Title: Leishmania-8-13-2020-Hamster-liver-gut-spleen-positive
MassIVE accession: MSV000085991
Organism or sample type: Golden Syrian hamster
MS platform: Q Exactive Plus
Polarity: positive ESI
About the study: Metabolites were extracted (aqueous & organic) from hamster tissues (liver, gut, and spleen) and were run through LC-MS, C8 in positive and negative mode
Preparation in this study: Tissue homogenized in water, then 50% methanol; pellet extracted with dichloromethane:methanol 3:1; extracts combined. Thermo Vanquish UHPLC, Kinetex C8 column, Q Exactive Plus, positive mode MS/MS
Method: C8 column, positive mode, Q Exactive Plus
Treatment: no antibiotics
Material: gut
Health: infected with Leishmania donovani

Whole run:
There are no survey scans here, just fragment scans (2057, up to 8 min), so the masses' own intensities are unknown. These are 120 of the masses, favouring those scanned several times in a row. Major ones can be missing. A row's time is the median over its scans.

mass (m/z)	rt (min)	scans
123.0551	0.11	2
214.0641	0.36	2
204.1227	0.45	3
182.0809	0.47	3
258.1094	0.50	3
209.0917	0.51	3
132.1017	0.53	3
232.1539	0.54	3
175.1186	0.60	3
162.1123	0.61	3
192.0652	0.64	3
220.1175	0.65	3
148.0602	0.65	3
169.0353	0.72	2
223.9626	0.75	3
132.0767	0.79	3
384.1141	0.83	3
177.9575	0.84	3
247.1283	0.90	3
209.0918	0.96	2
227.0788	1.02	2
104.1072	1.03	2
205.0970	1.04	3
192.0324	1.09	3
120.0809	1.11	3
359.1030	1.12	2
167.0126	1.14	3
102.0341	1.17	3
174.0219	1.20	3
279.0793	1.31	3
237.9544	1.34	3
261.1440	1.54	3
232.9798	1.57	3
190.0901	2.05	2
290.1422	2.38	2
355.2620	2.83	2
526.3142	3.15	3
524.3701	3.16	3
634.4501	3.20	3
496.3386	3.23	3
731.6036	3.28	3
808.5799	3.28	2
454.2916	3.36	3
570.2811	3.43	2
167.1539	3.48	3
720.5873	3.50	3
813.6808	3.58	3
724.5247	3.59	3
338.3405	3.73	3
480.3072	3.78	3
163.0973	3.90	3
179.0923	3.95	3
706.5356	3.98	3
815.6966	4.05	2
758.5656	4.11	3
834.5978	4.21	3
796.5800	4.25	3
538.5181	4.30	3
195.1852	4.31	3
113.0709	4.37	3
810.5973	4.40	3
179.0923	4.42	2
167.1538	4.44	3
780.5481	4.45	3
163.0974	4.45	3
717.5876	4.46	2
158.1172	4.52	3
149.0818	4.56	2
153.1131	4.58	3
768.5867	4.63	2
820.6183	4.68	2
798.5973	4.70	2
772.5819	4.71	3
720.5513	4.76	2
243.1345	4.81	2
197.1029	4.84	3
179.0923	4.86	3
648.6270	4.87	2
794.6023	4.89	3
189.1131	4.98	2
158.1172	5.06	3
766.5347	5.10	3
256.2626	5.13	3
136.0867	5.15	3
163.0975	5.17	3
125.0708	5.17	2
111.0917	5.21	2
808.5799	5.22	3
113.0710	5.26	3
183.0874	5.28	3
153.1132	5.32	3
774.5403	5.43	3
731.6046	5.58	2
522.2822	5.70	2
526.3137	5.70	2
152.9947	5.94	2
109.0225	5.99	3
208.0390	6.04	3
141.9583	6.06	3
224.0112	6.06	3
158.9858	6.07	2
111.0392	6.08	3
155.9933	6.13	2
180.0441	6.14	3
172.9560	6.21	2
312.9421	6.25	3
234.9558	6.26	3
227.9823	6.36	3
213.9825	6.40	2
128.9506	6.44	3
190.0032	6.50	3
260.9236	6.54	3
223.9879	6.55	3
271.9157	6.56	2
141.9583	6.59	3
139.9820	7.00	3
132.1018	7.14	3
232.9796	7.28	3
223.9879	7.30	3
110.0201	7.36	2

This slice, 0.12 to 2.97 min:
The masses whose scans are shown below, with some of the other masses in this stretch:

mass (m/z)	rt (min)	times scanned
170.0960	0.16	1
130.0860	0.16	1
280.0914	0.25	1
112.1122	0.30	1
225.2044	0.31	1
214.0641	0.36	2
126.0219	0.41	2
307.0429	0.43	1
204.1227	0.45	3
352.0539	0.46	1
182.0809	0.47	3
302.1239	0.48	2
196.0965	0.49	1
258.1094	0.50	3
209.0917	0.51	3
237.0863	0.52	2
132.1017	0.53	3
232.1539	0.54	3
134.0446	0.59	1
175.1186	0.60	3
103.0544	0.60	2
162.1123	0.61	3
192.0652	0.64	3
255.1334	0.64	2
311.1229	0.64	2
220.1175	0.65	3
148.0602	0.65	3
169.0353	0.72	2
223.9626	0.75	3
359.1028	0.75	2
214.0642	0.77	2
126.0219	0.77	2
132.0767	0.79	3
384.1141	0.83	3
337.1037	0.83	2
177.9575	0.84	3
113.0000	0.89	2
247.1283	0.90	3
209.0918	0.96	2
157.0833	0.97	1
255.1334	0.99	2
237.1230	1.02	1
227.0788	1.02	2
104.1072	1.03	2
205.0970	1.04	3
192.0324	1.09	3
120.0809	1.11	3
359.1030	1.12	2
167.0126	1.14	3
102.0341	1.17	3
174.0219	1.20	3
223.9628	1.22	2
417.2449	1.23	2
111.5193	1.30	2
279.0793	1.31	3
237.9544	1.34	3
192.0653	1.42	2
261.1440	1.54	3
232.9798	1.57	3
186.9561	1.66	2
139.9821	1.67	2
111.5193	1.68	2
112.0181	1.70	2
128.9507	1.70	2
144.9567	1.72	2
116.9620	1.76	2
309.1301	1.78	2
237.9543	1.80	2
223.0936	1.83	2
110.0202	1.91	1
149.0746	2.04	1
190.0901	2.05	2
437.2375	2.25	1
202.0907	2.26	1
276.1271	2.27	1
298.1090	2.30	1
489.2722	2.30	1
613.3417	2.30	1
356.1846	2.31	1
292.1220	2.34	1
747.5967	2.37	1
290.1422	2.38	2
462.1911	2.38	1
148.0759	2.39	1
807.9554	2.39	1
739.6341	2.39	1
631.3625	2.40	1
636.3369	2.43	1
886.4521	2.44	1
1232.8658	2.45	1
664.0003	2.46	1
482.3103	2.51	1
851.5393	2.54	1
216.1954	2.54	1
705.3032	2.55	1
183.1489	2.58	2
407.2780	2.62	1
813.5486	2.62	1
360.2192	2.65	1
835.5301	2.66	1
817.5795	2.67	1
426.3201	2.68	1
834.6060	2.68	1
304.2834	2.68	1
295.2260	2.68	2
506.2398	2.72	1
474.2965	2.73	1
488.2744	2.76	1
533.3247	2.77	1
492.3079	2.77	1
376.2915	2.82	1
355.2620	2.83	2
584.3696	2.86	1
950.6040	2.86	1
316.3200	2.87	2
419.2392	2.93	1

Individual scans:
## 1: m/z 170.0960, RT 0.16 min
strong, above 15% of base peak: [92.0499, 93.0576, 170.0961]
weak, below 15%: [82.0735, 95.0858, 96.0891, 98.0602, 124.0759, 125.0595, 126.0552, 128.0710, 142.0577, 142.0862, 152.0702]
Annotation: Composition C12H12N+; not identified further. (p = 0.98). Likely class: Benzene and substituted derivatives. This scan alone may not settle the call.
Assigned peaks: m/z 92.0499 C6H6N+ | m/z 93.0576 C6H7N+• | m/z 170.0961 C12H12N+ (precursor)

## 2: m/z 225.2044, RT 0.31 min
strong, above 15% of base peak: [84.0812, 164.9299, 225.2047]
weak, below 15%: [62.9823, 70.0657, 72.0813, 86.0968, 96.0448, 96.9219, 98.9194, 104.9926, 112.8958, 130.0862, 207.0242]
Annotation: Composition C10H26N4Na+; not identified further. This ion alone may not settle the call.

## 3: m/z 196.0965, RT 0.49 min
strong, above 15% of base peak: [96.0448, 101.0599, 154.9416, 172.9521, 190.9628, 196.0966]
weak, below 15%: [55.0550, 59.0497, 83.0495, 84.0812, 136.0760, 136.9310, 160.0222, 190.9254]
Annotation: Composition C10H14NO3+; not identified further. Much of the strong signal is not assigned to this ion.

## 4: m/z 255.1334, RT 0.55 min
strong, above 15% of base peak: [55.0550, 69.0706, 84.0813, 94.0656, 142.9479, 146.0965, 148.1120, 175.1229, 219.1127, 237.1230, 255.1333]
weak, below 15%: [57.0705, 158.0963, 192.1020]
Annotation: [M+H]+ of C12H18N2O4; best candidate, uncertain: pyrraline, NC(CCCCn1c(C=O)ccc1CO)C(=O)O. (p = 0.53).
Assigned peaks: m/z 55.0550 C4H7+ | m/z 57.0705 C4H9+ | m/z 69.0706 C5H9+ | m/z 84.0813 C5H10N+ | m/z 94.0656 C6H8N+ | m/z 146.0965 C10H12N+ | m/z 148.1120 C10H14N+ | m/z 158.0963 C11H12N+ | m/z 175.1229 C11H15N2+ | m/z 192.1020 C11H14NO2+ | m/z 219.1127 C12H15N2O2+ | m/z 237.1230 C12H17N2O3+ | m/z 255.1333 C12H19N2O4+ (precursor)
Chance of each structure for C12H18N2O4 [M+H]+: pyrraline, NC(CCCCn1c(C=O)ccc1CO)C(=O)O, p=53% | none of these, p=47%

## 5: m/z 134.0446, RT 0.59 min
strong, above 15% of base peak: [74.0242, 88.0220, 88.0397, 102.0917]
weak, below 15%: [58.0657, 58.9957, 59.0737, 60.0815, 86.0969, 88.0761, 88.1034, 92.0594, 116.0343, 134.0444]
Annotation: [M+H]+ of C4H7NO4: Aspartic acid, NC(CC(=O)O)C(=O)O.

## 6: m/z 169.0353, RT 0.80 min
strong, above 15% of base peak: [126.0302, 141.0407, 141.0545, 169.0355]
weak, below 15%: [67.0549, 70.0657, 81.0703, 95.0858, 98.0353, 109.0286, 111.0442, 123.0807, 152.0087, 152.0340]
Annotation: Composition C5H5N4O3+; not identified further.

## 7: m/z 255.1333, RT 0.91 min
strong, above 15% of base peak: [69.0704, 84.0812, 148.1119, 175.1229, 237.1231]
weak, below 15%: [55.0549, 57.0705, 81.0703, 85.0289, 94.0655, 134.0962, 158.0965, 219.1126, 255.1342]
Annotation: [M+H]+ of C12H18N2O4; best candidate, uncertain: pyrraline, NC(CCCCn1c(C=O)ccc1CO)C(=O)O. (p = 0.68). Likely class: Carboxylic acids and derivatives.
Assigned peaks: m/z 55.0549 C4H7+ | m/z 57.0705 C4H9+ | m/z 69.0704 C5H9+ | m/z 81.0703 C6H9+ | m/z 84.0812 C5H10N+ | m/z 85.0289 C4H5O2+ | m/z 94.0655 C6H8N+ | m/z 134.0962 C9H12N+ | m/z 148.1119 C10H14N+ | m/z 158.0965 C11H12N+ | m/z 175.1229 C11H15N2+ | m/z 219.1126 C12H15N2O2+ | m/z 237.1231 C12H17N2O3+ | m/z 255.1342 C12H19N2O4+ (precursor)
Chance of each structure for C12H18N2O4 [M+H]+: pyrraline, NC(CCCCn1c(C=O)ccc1CO)C(=O)O, p=68% | NC(CCCCc1cc(CO)[nH]c1C=O)C(=O)O, p=4% | none of these, p=28%

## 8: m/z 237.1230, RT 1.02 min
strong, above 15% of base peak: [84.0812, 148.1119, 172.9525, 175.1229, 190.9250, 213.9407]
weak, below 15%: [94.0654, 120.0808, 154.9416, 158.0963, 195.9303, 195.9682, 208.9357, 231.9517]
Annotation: Comes out with scan 7, and the two masses fit one molecule, C12H18N2O4, as [M+H]+ there and [M+H-H2O]+ here. That would make the ion C12H17N2O3+.

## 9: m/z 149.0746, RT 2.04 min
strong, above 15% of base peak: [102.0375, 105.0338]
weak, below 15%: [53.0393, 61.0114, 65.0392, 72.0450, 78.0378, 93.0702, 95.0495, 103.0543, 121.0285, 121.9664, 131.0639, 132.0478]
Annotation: Tentative composition C5H13N2OS+. The call may need more than this one scan.

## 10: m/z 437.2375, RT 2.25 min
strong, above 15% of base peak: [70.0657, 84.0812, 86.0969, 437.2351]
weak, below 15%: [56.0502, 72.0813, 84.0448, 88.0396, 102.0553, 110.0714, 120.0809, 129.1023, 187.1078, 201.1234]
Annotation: By mass alone: 120.0809 C8H10N+, 110.0714 C5H8N3+, 102.0553 C4H8NO2+, 88.0396 C3H6NO2+, 86.0969 C5H12N+, 84.0812 C5H10N+, 84.0448 C4H6NO+, 72.0813 C4H10N+, 70.0657 C4H8N+, 56.0502 C3H6N+. Possible markers: 120.0809 (phenylalanine immonium), 110.0714 (histidine immonium), 84.0812 (lysine or pipecolate immonium). Ranked ion formulas (unconfirmed): C21H33N4O6+, score 0.12. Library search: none.

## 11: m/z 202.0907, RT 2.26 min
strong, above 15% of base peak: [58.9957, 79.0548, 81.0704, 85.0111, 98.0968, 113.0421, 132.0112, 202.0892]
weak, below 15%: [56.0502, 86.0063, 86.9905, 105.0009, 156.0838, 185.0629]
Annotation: By mass alone: 98.0968 C6H12N+, 81.0704 C6H9+, 79.0548 C6H7+, 56.0502 C3H6N+. Formula: undetermined. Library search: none.

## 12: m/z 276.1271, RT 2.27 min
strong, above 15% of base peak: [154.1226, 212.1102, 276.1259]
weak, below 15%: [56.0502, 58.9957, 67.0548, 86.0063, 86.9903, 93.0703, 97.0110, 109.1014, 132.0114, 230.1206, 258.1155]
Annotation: [M+H]+ of C12H21NO4S; best candidate, uncertain: 2-(7-carboxyheptyl)-1,3-thiazolidine-4-carboxylic acid, O=C(O)CCCCCCCC1NC(C(=O)O)CS1. (p = 0.68). Likely class: Carboxylic acids and derivatives.
Assigned peaks: m/z 56.0502 C3H6N+ | m/z 58.9957 C2H3S+ | m/z 67.0548 C5H7+ | m/z 86.0063 C3H4NS+ | m/z 86.9903 C3H3OS+ | m/z 93.0703 C7H9+ | m/z 97.0110 C5H5S+ | m/z 109.1014 C8H13+ | m/z 132.0114 C4H6NO2S+ | m/z 154.1226 C9H16NO+ | m/z 212.1102 C11H18NOS+ | m/z 230.1206 C11H20NO2S+ | m/z 258.1155 C12H20NO3S+ | m/z 276.1259 C12H22NO4S+ (precursor)
Chance of each structure for C12H21NO4S [M+H]+: 2-(7-carboxyheptyl)-1,3-thiazolidine-4-carboxylic acid, O=C(O)CCCCCCCC1NC(C(=O)O)CS1, p=68% | none of these, p=32%

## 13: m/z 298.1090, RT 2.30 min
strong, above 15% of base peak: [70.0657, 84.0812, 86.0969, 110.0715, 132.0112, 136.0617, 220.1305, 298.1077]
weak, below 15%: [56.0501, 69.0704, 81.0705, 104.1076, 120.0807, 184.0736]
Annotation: Appears at about the same time as scan 12, and the two masses fit one molecule, C12H21NO4S, as [M+H]+ there and [M+Na]+ here. [M+Na]+ of C12H21NO4S; best candidate, uncertain: 2-(7-carboxyheptyl)-1,3-thiazolidine-4-carboxylic acid, O=C(O)CCCCCCCC1NC(C(=O)O)CS1. This ion alone may not settle the call. (p = 0.51).
Assigned peaks: m/z 56.0501 C3H6N+ | m/z 69.0704 C5H9+ | m/z 70.0657 C4H8N+ | m/z 81.0705 C6H9+ | m/z 84.0812 C5H10N+ | m/z 86.0969 C5H12N+ | m/z 104.1076 C5H14NO+ | m/z 120.0807 C8H10N+ | m/z 132.0112 C4H6NO2S+ | m/z 136.0617 C4H10NO4+ | m/z 220.1305 C11H19NNaO2+ | m/z 298.1077 C12H21NNaO4S+ (precursor)

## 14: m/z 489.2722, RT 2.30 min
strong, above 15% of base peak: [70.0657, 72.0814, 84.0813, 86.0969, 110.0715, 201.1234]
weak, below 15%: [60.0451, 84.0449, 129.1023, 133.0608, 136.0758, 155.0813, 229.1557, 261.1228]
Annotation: Ion C25H37N4O6+, likely [M+H]+ of C25H36N4O6; structure open. This scan alone may not settle the call. (p = 0.76).
Assigned peaks: m/z 60.0451 C2H6NO+ | m/z 70.0657 C4H8N+ | m/z 72.0814 C4H10N+ | m/z 84.0449 C4H6NO+ | m/z 84.0813 C5H10N+ | m/z 86.0969 C5H12N+ | m/z 110.0715 C5H8N3+ | m/z 129.1023 C6H13N2O+ | m/z 133.0608 C4H9N2O3+ | m/z 136.0758 C8H10NO+ | m/z 155.0813 C7H11N2O2+ | m/z 201.1234 C9H17N2O3+ | m/z 229.1557 C11H21N2O3+ | m/z 261.1228 C14H17N2O3+
Chance of each structure for C25H36N4O6 [M+H]+: CCC(C)C(NC(=O)C1CCCN1C(=O)C1CCCN1C(=O)C(N)Cc1ccc(O)cc1)C(=O)O (in silico), p=8% | CC(C)CC(NC(=O)C1CCCN1C(=O)C1CCCN1C(=O)C(N)Cc1ccc(O)cc1)C(=O)O (in silico), p=3% | none of these, p=89%

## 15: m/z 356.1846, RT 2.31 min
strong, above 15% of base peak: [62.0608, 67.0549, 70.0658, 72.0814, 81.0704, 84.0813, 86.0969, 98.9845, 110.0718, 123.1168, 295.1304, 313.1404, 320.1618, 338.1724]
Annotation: Tentative composition C21H26NO4+. (p = 0.89).
Assigned peaks: m/z 62.0608 C2H8NO+ | m/z 67.0549 C5H7+ | m/z 70.0658 C4H8N+ | m/z 72.0814 C4H10N+ | m/z 81.0704 C6H9+ | m/z 84.0813 C5H10N+ | m/z 86.0969 C5H12N+ | m/z 123.1168 C9H15+

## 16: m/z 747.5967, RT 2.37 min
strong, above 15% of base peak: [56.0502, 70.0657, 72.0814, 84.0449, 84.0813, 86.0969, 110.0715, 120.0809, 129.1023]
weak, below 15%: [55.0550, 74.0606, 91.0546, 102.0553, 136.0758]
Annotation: By mass alone: 120.0809 C8H10N+, 110.0715 C5H8N3+, 102.0553 C4H8NO2+, 91.0546 C7H7+, 86.0969 C5H12N+, 84.0813 C5H10N+, 84.0449 C4H6NO+, 74.0606 C3H8NO+, 72.0814 C4H10N+, 70.0657 C4H8N+, 56.0502 C3H6N+, 55.0550 C4H7+. Possible markers: 120.0809 (phenylalanine immonium), 110.0715 (histidine immonium), 86.0969 (leucine or isoleucine immonium). Formula: undetermined. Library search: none.

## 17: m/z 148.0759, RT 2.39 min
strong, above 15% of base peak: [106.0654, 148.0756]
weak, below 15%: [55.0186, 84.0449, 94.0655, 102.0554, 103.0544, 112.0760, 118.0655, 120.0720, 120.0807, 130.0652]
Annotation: [M+H]+ of C9H9NO, probably O=C1CCc2ccccc2N1. (p = 0.72). Likely class: Quinolines and derivatives.
Assigned peaks: m/z 55.0186 C3H3O+ | m/z 84.0449 C4H6NO+ | m/z 94.0655 C6H8N+ | m/z 103.0544 C8H7+ | m/z 106.0654 C7H8N+ | m/z 120.0807 C8H10N+ | m/z 130.0652 C9H8N+ | m/z 148.0756 C9H10NO+ (precursor)
Chance of each structure for C9H9NO [M+H]+: O=C1CCc2ccccc2N1, p=72% | none of these, p=28%

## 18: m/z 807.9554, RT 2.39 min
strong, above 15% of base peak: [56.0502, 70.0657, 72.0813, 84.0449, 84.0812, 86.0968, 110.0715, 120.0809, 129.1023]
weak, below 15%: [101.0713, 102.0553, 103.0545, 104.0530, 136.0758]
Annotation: By mass alone: 120.0809 C8H10N+, 110.0715 C5H8N3+, 103.0545 C8H7+, 102.0553 C4H8NO2+, 101.0713 C4H9N2O+, 86.0968 C5H12N+, 84.0812 C5H10N+, 84.0449 C4H6NO+, 72.0813 C4H10N+, 70.0657 C4H8N+, 56.0502 C3H6N+. Possible markers: 120.0809 (phenylalanine immonium), 110.0715 (histidine immonium), 86.0968 (leucine or isoleucine immonium). Formula: undetermined. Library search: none.

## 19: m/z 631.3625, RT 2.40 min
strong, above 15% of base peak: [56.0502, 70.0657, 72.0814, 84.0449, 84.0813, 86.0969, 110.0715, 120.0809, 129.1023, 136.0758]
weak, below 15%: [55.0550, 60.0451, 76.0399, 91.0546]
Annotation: By mass alone: 120.0809 C8H10N+, 110.0715 C5H8N3+, 91.0546 C7H7+, 86.0969 C5H12N+, 84.0813 C5H10N+, 84.0449 C4H6NO+, 76.0399 C2H6NO2+, 72.0814 C4H10N+, 70.0657 C4H8N+, 60.0451 C2H6NO+, 56.0502 C3H6N+, 55.0550 C4H7+. Possible markers: 120.0809 (phenylalanine immonium), 110.0715 (histidine immonium), 86.0969 (leucine or isoleucine immonium). Formula: undetermined. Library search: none.

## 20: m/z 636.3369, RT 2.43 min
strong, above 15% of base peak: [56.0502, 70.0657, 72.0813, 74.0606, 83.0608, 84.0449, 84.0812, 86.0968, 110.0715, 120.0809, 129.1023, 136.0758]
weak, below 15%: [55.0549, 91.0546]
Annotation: Tentative composition C34H46N5O7+. The call may need more than this one scan. (p = 0.62).
Assigned peaks: m/z 55.0549 C4H7+ | m/z 56.0502 C3H6N+ | m/z 70.0657 C4H8N+ | m/z 72.0813 C4H10N+ | m/z 74.0606 C3H8NO+ | m/z 83.0608 C4H7N2+ | m/z 84.0449 C4H6NO+ | m/z 84.0812 C5H10N+ | m/z 86.0968 C5H12N+ | m/z 91.0546 C7H7+ | m/z 110.0715 C5H8N3+ | m/z 120.0809 C8H10N+ | m/z 129.1023 C6H13N2O+ | m/z 136.0758 C8H10NO+

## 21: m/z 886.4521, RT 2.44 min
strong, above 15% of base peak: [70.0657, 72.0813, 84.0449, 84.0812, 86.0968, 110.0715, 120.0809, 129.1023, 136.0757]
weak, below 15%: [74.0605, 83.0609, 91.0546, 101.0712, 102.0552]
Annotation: By mass alone: 120.0809 C8H10N+, 110.0715 C5H8N3+, 102.0552 C4H8NO2+, 101.0712 C4H9N2O+, 91.0546 C7H7+, 86.0968 C5H12N+, 84.0812 C5H10N+, 84.0449 C4H6NO+, 83.0609 C4H7N2+, 74.0605 C3H8NO+, 72.0813 C4H10N+, 70.0657 C4H8N+. Possible markers: 120.0809 (phenylalanine immonium), 110.0715 (histidine immonium), 86.0968 (leucine or isoleucine immonium). Formula: undetermined. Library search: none.

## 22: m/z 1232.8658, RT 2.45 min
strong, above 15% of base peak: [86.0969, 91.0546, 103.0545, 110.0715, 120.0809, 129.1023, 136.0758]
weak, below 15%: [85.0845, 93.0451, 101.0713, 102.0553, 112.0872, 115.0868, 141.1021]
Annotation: Tentative composition C62H114N13O12+. (p = 0.71).
Assigned peaks: m/z 86.0969 C5H12N+ | m/z 91.0546 C7H7+ | m/z 93.0451 C5H5N2+ | m/z 101.0713 C4H9N2O+ | m/z 102.0553 C4H8NO2+ | m/z 103.0545 C8H7+ | m/z 110.0715 C5H8N3+ | m/z 112.0872 C5H10N3+ | m/z 115.0868 C5H11N2O+ | m/z 120.0809 C8H10N+ | m/z 129.1023 C6H13N2O+ | m/z 136.0758 C8H10NO+ | m/z 141.1021 C7H13N2O+

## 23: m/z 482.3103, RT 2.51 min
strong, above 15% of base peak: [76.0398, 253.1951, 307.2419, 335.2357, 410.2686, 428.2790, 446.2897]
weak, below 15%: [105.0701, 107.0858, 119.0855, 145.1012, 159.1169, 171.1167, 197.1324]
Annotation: Level 3: related to the [M+H]+ ion of glycocholic acid, CC(CCC(=O)NCC(=O)O)C1CCC2C3C(O)CC4CC(O)CCC4(C)C3CC(O)C12C, with +O (+15.9949 Da). (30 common, 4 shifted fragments) Likely C26H43NO7, observed as [M+H]+. Treat the relationship as a lead only.
Assigned peaks: m/z 76.0398 C2H6NO2+ | m/z 105.0701 C8H9+ | m/z 107.0858 C8H11+ | m/z 119.0855 C9H11+ | m/z 145.1012 C11H13+ | m/z 159.1169 C12H15+ | m/z 171.1167 C13H15+ | m/z 197.1324 C15H17+ | m/z 428.2790 C26H38NO4+ | m/z 446.2897 C26H40NO5+

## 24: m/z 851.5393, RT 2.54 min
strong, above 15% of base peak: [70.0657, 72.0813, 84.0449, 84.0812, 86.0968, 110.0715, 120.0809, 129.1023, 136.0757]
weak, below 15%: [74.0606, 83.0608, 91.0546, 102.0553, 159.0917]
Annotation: By mass alone: 159.0917 C10H11N2+, 120.0809 C8H10N+, 110.0715 C5H8N3+, 102.0553 C4H8NO2+, 91.0546 C7H7+, 86.0968 C5H12N+, 84.0812 C5H10N+, 84.0449 C4H6NO+, 83.0608 C4H7N2+, 74.0606 C3H8NO+, 72.0813 C4H10N+, 70.0657 C4H8N+. Possible markers: 120.0809 (phenylalanine immonium), 110.0715 (histidine immonium), 86.0968 (leucine or isoleucine immonium). Formula: undetermined. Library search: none.

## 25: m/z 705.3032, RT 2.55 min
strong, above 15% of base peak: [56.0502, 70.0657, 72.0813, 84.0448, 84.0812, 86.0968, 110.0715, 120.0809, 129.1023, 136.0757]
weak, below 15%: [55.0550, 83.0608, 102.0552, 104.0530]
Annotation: By mass alone: 120.0809 C8H10N+, 110.0715 C5H8N3+, 102.0552 C4H8NO2+, 86.0968 C5H12N+, 84.0812 C5H10N+, 84.0448 C4H6NO+, 83.0608 C4H7N2+, 72.0813 C4H10N+, 70.0657 C4H8N+, 56.0502 C3H6N+, 55.0550 C4H7+. Possible markers: 120.0809 (phenylalanine immonium), 110.0715 (histidine immonium), 86.0968 (leucine or isoleucine immonium). Formula: undetermined. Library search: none.

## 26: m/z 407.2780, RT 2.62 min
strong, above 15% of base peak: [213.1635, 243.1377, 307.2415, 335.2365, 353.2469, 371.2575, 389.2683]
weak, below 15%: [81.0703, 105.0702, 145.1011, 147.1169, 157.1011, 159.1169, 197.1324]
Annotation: C24H38O5, seen as [M+H]+. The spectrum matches 3-alpha-7-beta-12-keto, CC(CCC(=O)O)C1CCC2C3C(O)CC4CC(O)CCC4(C)C3CC(=O)C12C (MSI level 2). Class: Lipids and lipid-like molecules > Steroids and steroid derivatives.
Assigned peaks: m/z 81.0703 C6H9+ | m/z 105.0702 C8H9+ | m/z 145.1011 C11H13+ | m/z 147.1169 C11H15+ | m/z 157.1011 C12H13+ | m/z 159.1169 C12H15+ | m/z 197.1324 C15H17+ | m/z 213.1635 C16H21+ | m/z 307.2415 C23H31+ | m/z 335.2365 C24H31O+ | m/z 353.2469 C24H33O2+ | m/z 371.2575 C24H35O3+ | m/z 389.2683 C24H37O4+

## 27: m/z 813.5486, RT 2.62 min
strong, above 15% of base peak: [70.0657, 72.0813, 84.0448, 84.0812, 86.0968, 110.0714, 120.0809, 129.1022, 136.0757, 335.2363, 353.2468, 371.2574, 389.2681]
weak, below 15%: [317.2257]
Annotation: Comes out with scan 26, and together they fit one molecule, C24H38O5, as [M+H]+ there and [2M+H]+ here. Without that clue: By mass alone: 120.0809 C8H10N+, 110.0714 C5H8N3+, 86.0968 C5H12N+, 84.0812 C5H10N+, 84.0448 C4H6NO+, 72.0813 C4H10N+, 70.0657 C4H8N+. Possible markers: 120.0809 (phenylalanine immonium), 110.0714 (histidine immonium), 86.0968 (leucine or isoleucine immonium). Formula: undetermined. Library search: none.

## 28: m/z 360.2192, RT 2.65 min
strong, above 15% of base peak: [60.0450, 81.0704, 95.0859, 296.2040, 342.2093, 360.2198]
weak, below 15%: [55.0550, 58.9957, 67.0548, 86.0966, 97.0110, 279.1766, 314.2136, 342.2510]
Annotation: Losses from the precursor: H2O to 342.2093, CH2O2 + H2O to 296.2040. Ranked ion formulas (unconfirmed): C18H34NO4S+, score 0.81. The first would be C18H33NO4S as [M+H]+. Under C18H34NO4S+: peaks explained: 342.2093 C18H32NO3S+, 296.2040 C17H30NOS+, 97.0110 C5H5S+, 95.0859 C7H11+, 86.0966 C5H12N+, 81.0704 C6H9+, 67.0548 C5H7+, 60.0450 C2H6NO+, 58.9957 C2H3S+, 55.0550 C4H7+. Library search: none.

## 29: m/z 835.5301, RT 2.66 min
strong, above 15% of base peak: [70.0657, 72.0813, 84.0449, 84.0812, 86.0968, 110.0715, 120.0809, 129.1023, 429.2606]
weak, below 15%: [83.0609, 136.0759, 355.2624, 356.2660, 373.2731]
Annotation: Elutes with scan 26, and together they fit one molecule, C24H38O5, as [M+H]+ there and [2M+Na]+ here. From this scan alone: By mass alone: 120.0809 C8H10N+, 110.0715 C5H8N3+, 86.0968 C5H12N+, 84.0812 C5H10N+, 84.0449 C4H6NO+, 83.0609 C4H7N2+, 72.0813 C4H10N+, 70.0657 C4H8N+. Possible markers: 120.0809 (phenylalanine immonium), 110.0715 (histidine immonium), 86.0968 (leucine or isoleucine immonium). Formula: undetermined. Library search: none.

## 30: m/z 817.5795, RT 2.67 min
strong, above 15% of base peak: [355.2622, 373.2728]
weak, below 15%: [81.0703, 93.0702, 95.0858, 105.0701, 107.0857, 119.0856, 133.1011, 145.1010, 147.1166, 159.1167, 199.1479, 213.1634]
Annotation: Composition C48H81O10+; not identified further.

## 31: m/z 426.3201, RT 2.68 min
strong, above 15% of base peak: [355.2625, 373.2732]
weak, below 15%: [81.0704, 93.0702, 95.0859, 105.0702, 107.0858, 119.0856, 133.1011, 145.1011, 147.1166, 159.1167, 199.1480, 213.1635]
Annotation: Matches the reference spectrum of cholic acid. Formula C24H40O5, ion [M+NH4]+, structure CC(CCC(=O)O)C1CCC2C3C(O)CC4CC(O)CCC4(C)C3CC(O)C12C. (Steroids and steroid derivatives).
Assigned peaks: m/z 81.0704 C6H9+ | m/z 93.0702 C7H9+ | m/z 95.0859 C7H11+ | m/z 105.0702 C8H9+ | m/z 107.0858 C8H11+ | m/z 119.0856 C9H11+ | m/z 133.1011 C10H13+ | m/z 145.1011 C11H13+ | m/z 147.1166 C11H15+ | m/z 159.1167 C12H15+ | m/z 199.1480 C15H19+ | m/z 213.1635 C16H21+ | m/z 355.2625 C24H35O2+ | m/z 373.2732 C24H37O3+

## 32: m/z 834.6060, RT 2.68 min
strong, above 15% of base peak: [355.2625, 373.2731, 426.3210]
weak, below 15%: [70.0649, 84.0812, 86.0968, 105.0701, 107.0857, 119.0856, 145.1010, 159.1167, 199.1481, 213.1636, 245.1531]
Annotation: Elutes with scan 31, and the two masses fit one molecule, C24H40O5, as [M+NH4]+ there and [2M+NH4]+ here. [2M+NH4]+ of C24H40O5; best candidate, uncertain: cholic acid, CC(CCC(=O)O)C1CCC2C3C(O)CC4CC(O)CCC4(C)C3CC(O)C12C. (p = 0.53). Likely class: Steroids and steroid derivatives. This ion alone may not settle the call.
Assigned peaks: m/z 70.0649 C4H8N+ | m/z 84.0812 C5H10N+ | m/z 86.0968 C5H12N+ | m/z 105.0701 C8H9+ | m/z 107.0857 C8H11+ | m/z 119.0856 C9H11+ | m/z 145.1010 C11H13+ | m/z 159.1167 C12H15+ | m/z 199.1481 C15H19+ | m/z 213.1636 C16H21+ | m/z 245.1531 C16H21O2+ | m/z 355.2625 C24H35O2+ | m/z 373.2731 C24H37O3+ | m/z 426.3210 C24H44NO5+

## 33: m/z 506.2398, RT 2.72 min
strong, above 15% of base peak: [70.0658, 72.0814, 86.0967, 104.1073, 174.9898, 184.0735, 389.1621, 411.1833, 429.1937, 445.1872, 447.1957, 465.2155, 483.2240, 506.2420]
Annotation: By mass alone: 104.1073 C5H14NO+, 86.0967 C5H12N+, 72.0814 C4H10N+, 70.0658 C4H8N+. Possible markers: 104.1073 (choline), 70.0658 (proline immonium). Formula: undetermined. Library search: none.

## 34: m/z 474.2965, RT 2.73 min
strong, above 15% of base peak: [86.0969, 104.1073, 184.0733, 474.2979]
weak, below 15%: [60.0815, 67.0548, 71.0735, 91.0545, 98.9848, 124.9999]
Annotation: Tentative composition C24H45NO6P+. (p = 0.74).
Assigned peaks: m/z 60.0815 C3H10N+ | m/z 86.0969 C5H12N+ | m/z 104.1073 C5H14NO+ | m/z 124.9999 C2H6O4P+ | m/z 184.0733 C5H15NO4P+ | m/z 474.2979 C24H45NO6P+ (precursor)

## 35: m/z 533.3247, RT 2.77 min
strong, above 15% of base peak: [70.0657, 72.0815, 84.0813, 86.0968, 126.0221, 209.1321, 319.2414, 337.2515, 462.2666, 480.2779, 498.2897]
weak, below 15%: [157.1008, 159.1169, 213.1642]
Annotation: Ion C26H49N2O7S+, likely [M+NH4]+ of C26H45NO7S; structure open. (p = 0.96).
Assigned peaks: m/z 70.0657 C4H8N+ | m/z 72.0815 C4H10N+ | m/z 84.0813 C5H10N+ | m/z 86.0968 C5H12N+ | m/z 126.0221 C2H8NO3S+ | m/z 157.1008 C12H13+ | m/z 159.1169 C12H15+ | m/z 213.1642 C16H21+ | m/z 337.2515 C16H37N2O3S+ | m/z 462.2666 C26H40NO4S+ | m/z 480.2779 C26H42NO5S+ | m/z 498.2897 C26H44NO6S+
Chance of each structure for C26H45NO7S [M+NH4]+: CC(CCC(=O)NCCS(=O)(=O)O)C1CCC2C3(O)CCC4CC(O)CCC4(C)C3CC(O)C12C, p=13% | CC1CC(O)CC2CC(O)C3C(CC(O)C4(C)C(C(C)CCC(=O)NCCS(=O)(=O)O)CCC34)C12, p=5% | taurohyocholic acid, CC(CCC(=O)NCCS(=O)(=O)O)C1CCC2C3C(O)C(O)C4CC(O)CCC4(C)C3CCC12C, p=4% | CC(CCC(=O)NCCS(=O)(=O)O)C1CCC2(O)C3C(O)CC4CC(O)CCC4(C)C3CCC12C, p=3% | none of these, p=75%

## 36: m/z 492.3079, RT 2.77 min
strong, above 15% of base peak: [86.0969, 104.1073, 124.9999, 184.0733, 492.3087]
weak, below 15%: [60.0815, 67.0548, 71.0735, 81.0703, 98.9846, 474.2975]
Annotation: lysophosphatidylcholine; LPC 16:2; C24H46NO7P; [M+H]+. The chain is known only by its carbons and double bonds.
Assigned peaks: m/z 60.0815 C3H10N+ | m/z 86.0969 C5H12N+ | m/z 104.1073 C5H14NO+ | m/z 124.9999 C2H6O4P+ | m/z 184.0733 C5H15NO4P+ | m/z 474.2975 C24H45NO6P+ | m/z 492.3087 C24H47NO7P+ (precursor)

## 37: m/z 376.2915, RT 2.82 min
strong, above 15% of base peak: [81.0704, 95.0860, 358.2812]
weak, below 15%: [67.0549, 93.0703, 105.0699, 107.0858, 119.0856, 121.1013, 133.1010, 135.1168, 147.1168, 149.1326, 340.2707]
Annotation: By mass alone: 149.1326 C11H17+, 147.1168 C11H15+, 135.1168 C10H15+, 133.1010 C10H13+, 121.1013 C9H13+, 119.0856 C9H11+, 107.0858 C8H11+, 105.0699 C8H9+, 95.0860 C7H11+, 93.0703 C7H9+, 81.0704 C6H9+, 67.0549 C5H7+. Formula: undetermined. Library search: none.

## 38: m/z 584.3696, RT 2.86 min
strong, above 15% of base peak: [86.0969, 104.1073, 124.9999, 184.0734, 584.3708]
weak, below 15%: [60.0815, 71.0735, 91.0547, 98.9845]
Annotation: Tentative composition C31H55NO7P+. (p = 0.78). Likely class: Glycerophospholipids.
Assigned peaks: m/z 60.0815 C3H10N+ | m/z 86.0969 C5H12N+ | m/z 104.1073 C5H14NO+ | m/z 124.9999 C2H6O4P+ | m/z 184.0734 C5H15NO4P+ | m/z 584.3708 C31H55NO7P+ (precursor)

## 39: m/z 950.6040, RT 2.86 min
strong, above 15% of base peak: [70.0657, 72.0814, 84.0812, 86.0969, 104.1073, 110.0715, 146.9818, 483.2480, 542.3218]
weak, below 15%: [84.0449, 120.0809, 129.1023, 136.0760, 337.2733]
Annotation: By mass alone: 136.0760 C8H10NO+, 120.0809 C8H10N+, 110.0715 C5H8N3+, 104.1073 C5H14NO+, 86.0969 C5H12N+, 84.0812 C5H10N+, 84.0449 C4H6NO+, 72.0814 C4H10N+, 70.0657 C4H8N+. Possible markers: 110.0715 (histidine immonium), 104.1073 (choline), 84.0812 (lysine or pipecolate immonium). Formula: undetermined. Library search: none.

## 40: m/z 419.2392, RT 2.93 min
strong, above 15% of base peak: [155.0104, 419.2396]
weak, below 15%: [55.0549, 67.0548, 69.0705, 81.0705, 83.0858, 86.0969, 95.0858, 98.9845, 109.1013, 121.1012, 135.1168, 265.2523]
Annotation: By mass alone: 135.1168 C10H15+, 121.1012 C9H13+, 109.1013 C8H13+, 95.0858 C7H11+, 86.0969 C5H12N+, 83.0858 C6H11+, 81.0705 C6H9+, 69.0705 C5H9+, 67.0548 C5H7+, 55.0549 C4H7+. Formula: undetermined. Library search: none.

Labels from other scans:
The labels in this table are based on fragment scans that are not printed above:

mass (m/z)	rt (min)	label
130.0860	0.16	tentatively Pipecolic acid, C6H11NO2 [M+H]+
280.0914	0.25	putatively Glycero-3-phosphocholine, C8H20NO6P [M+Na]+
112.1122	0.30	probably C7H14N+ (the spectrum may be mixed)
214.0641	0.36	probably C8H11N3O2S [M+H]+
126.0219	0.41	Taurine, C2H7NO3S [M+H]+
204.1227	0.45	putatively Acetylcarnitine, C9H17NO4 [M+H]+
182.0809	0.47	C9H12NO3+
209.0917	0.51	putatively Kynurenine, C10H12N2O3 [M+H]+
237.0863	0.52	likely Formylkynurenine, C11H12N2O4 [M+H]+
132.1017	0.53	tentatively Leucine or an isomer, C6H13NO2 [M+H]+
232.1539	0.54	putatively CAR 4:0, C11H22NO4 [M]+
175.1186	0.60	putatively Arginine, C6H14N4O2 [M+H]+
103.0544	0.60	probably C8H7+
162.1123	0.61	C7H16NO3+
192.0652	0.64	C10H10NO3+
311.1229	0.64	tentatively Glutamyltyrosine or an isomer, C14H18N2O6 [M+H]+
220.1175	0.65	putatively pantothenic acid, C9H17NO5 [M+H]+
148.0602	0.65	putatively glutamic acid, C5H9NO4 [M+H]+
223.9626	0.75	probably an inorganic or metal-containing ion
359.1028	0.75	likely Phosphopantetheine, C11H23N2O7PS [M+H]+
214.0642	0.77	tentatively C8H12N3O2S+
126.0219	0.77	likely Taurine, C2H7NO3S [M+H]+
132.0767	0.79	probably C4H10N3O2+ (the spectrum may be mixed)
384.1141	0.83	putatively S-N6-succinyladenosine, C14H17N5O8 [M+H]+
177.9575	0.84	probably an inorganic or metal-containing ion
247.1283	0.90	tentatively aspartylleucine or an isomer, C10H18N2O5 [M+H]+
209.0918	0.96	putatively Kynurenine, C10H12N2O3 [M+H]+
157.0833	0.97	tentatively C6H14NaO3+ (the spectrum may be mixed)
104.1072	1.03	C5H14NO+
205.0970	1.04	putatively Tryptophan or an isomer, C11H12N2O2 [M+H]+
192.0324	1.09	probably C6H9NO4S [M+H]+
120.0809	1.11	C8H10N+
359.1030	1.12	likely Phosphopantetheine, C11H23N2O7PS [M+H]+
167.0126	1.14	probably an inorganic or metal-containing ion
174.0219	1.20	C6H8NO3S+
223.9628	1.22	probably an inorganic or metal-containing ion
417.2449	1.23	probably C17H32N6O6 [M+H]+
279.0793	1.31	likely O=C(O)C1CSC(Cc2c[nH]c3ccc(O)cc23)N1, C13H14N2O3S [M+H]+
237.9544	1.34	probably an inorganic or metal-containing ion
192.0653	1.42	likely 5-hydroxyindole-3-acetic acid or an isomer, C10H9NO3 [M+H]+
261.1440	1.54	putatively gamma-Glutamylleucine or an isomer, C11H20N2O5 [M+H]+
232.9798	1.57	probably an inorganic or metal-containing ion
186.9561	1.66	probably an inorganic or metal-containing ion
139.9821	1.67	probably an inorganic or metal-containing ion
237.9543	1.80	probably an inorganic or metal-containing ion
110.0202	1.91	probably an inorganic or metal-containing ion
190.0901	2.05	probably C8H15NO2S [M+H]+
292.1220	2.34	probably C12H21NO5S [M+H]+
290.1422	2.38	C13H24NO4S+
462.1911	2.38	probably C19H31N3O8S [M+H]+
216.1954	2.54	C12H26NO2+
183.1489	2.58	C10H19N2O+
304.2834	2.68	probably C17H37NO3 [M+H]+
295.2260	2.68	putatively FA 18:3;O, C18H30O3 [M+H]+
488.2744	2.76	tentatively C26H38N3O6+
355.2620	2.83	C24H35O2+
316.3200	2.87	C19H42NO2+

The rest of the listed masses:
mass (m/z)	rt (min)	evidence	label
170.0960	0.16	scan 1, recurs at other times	probably C12H12N+ (perhaps background, or a peak's tail)
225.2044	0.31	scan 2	probably C10H26N4Na+
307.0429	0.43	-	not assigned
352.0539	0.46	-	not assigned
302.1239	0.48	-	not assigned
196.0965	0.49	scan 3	probably C10H14NO3+ (the spectrum may be mixed)
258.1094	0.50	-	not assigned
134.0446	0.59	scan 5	likely Aspartic acid, C4H7NO4 [M+H]+
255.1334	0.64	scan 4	tentatively pyrraline, C12H18N2O4 [M+H]+
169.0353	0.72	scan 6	probably C5H5N4O3+
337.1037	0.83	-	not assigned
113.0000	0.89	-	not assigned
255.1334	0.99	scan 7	tentatively pyrraline, C12H18N2O4 [M+H]+
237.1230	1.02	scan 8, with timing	probably [M+H-H2O]+ of the molecule that gives 255.1334 (tentatively pyrraline)
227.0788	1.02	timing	probably [M+Na]+ of the molecule that gives 205.0970 (putatively Tryptophan or an isomer)
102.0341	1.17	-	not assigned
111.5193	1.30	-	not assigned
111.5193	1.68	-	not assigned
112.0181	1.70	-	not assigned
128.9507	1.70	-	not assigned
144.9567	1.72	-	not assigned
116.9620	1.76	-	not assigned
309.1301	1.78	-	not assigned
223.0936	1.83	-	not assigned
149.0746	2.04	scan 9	tentatively C5H13N2OS+
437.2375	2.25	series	likely a PEG-type polymer or detergent, one of a series 44.026 Da apart in neutral mass
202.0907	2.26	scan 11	not assigned
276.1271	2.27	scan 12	tentatively 2-(7-carboxyheptyl)-1,3-thiazolidine-4-carboxylic acid, C12H21NO4S [M+H]+
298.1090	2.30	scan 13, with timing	probably [M+Na]+ of the molecule that gives 276.1271 (C12H21NO4S)
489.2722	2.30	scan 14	probably C25H36N4O6 [M+H]+
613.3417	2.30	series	likely a PEG-type polymer or detergent, one of a series 44.026 Da apart in neutral mass
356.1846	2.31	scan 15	tentatively C21H26NO4+
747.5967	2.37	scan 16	not assigned
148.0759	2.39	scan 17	likely O=C1CCc2ccccc2N1, C9H9NO [M+H]+
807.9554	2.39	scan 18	not assigned
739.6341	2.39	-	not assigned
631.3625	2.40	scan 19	not assigned
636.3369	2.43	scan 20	tentatively C34H46N5O7+
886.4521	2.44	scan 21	not assigned
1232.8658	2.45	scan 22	tentatively C62H114N13O12+
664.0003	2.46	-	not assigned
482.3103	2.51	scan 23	probably C26H43NO7 [M+H]+
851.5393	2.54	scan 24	not assigned
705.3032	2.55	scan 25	not assigned
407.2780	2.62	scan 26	putatively 3-alpha-7-beta-12-keto, C24H38O5 [M+H]+
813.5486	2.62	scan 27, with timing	probably [2M+H]+ of the molecule that gives 407.2780 (putatively 3-alpha-7-beta-12-keto)
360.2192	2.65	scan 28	not assigned
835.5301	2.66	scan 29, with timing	probably [2M+Na]+ of the molecule that gives 407.2780 (putatively 3-alpha-7-beta-12-keto)
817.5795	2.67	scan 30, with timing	probably [2M+H]+ of the molecule that gives 426.3201 (putatively cholic acid)
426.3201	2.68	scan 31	putatively cholic acid, C24H40O5 [M+NH4]+
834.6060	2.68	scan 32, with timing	probably [2M+NH4]+ of the molecule that gives 426.3201 (putatively cholic acid)
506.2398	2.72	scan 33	not assigned
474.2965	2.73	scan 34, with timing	probably [M+H-H2O]+ of the molecule that gives 492.3079 (LPC 16:2)
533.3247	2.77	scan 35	probably C26H45NO7S [M+NH4]+
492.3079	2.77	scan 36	LPC 16:2, C24H46NO7P [M+H]+
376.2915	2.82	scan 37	not assigned
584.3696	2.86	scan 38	tentatively C31H55NO7P+
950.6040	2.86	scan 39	not assigned
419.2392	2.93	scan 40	not assigned

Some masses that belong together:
- At 0.99 min, 2 masses probably come from one molecule, tentatively pyrraline (C12H18N2O4): 255.1334 [M+H]+ and 237.1230 [M+H-H2O]+.
- At 1.04 min, 2 masses probably come from one molecule, putatively Tryptophan or an isomer (C11H12N2O2): 205.0970 [M+H]+ and 227.0788 [M+Na]+.
- At 2.27 min, 2 masses probably come from one molecule, tentatively 2-(7-carboxyheptyl)-1,3-thiazolidine-4-carboxylic acid (C12H21NO4S): 276.1271 [M+H]+ and 298.1090 [M+Na]+.
- At 2.62 min, 3 masses probably come from one molecule, putatively 3-alpha-7-beta-12-keto (C24H38O5): 407.2780 [M+H]+, 813.5486 [2M+H]+ and 835.5301 [2M+Na]+.
- At 2.68 min, 3 masses probably come from one molecule, putatively cholic acid (C24H40O5): 426.3201 [M+NH4]+, 817.5795 [2M+H]+ and 834.6060 [2M+NH4]+.
- At 2.77 min, 2 masses probably come from one molecule, LPC 16:2 (C24H46NO7P): 492.3079 [M+H]+ and 474.2965 [M+H-H2O]+.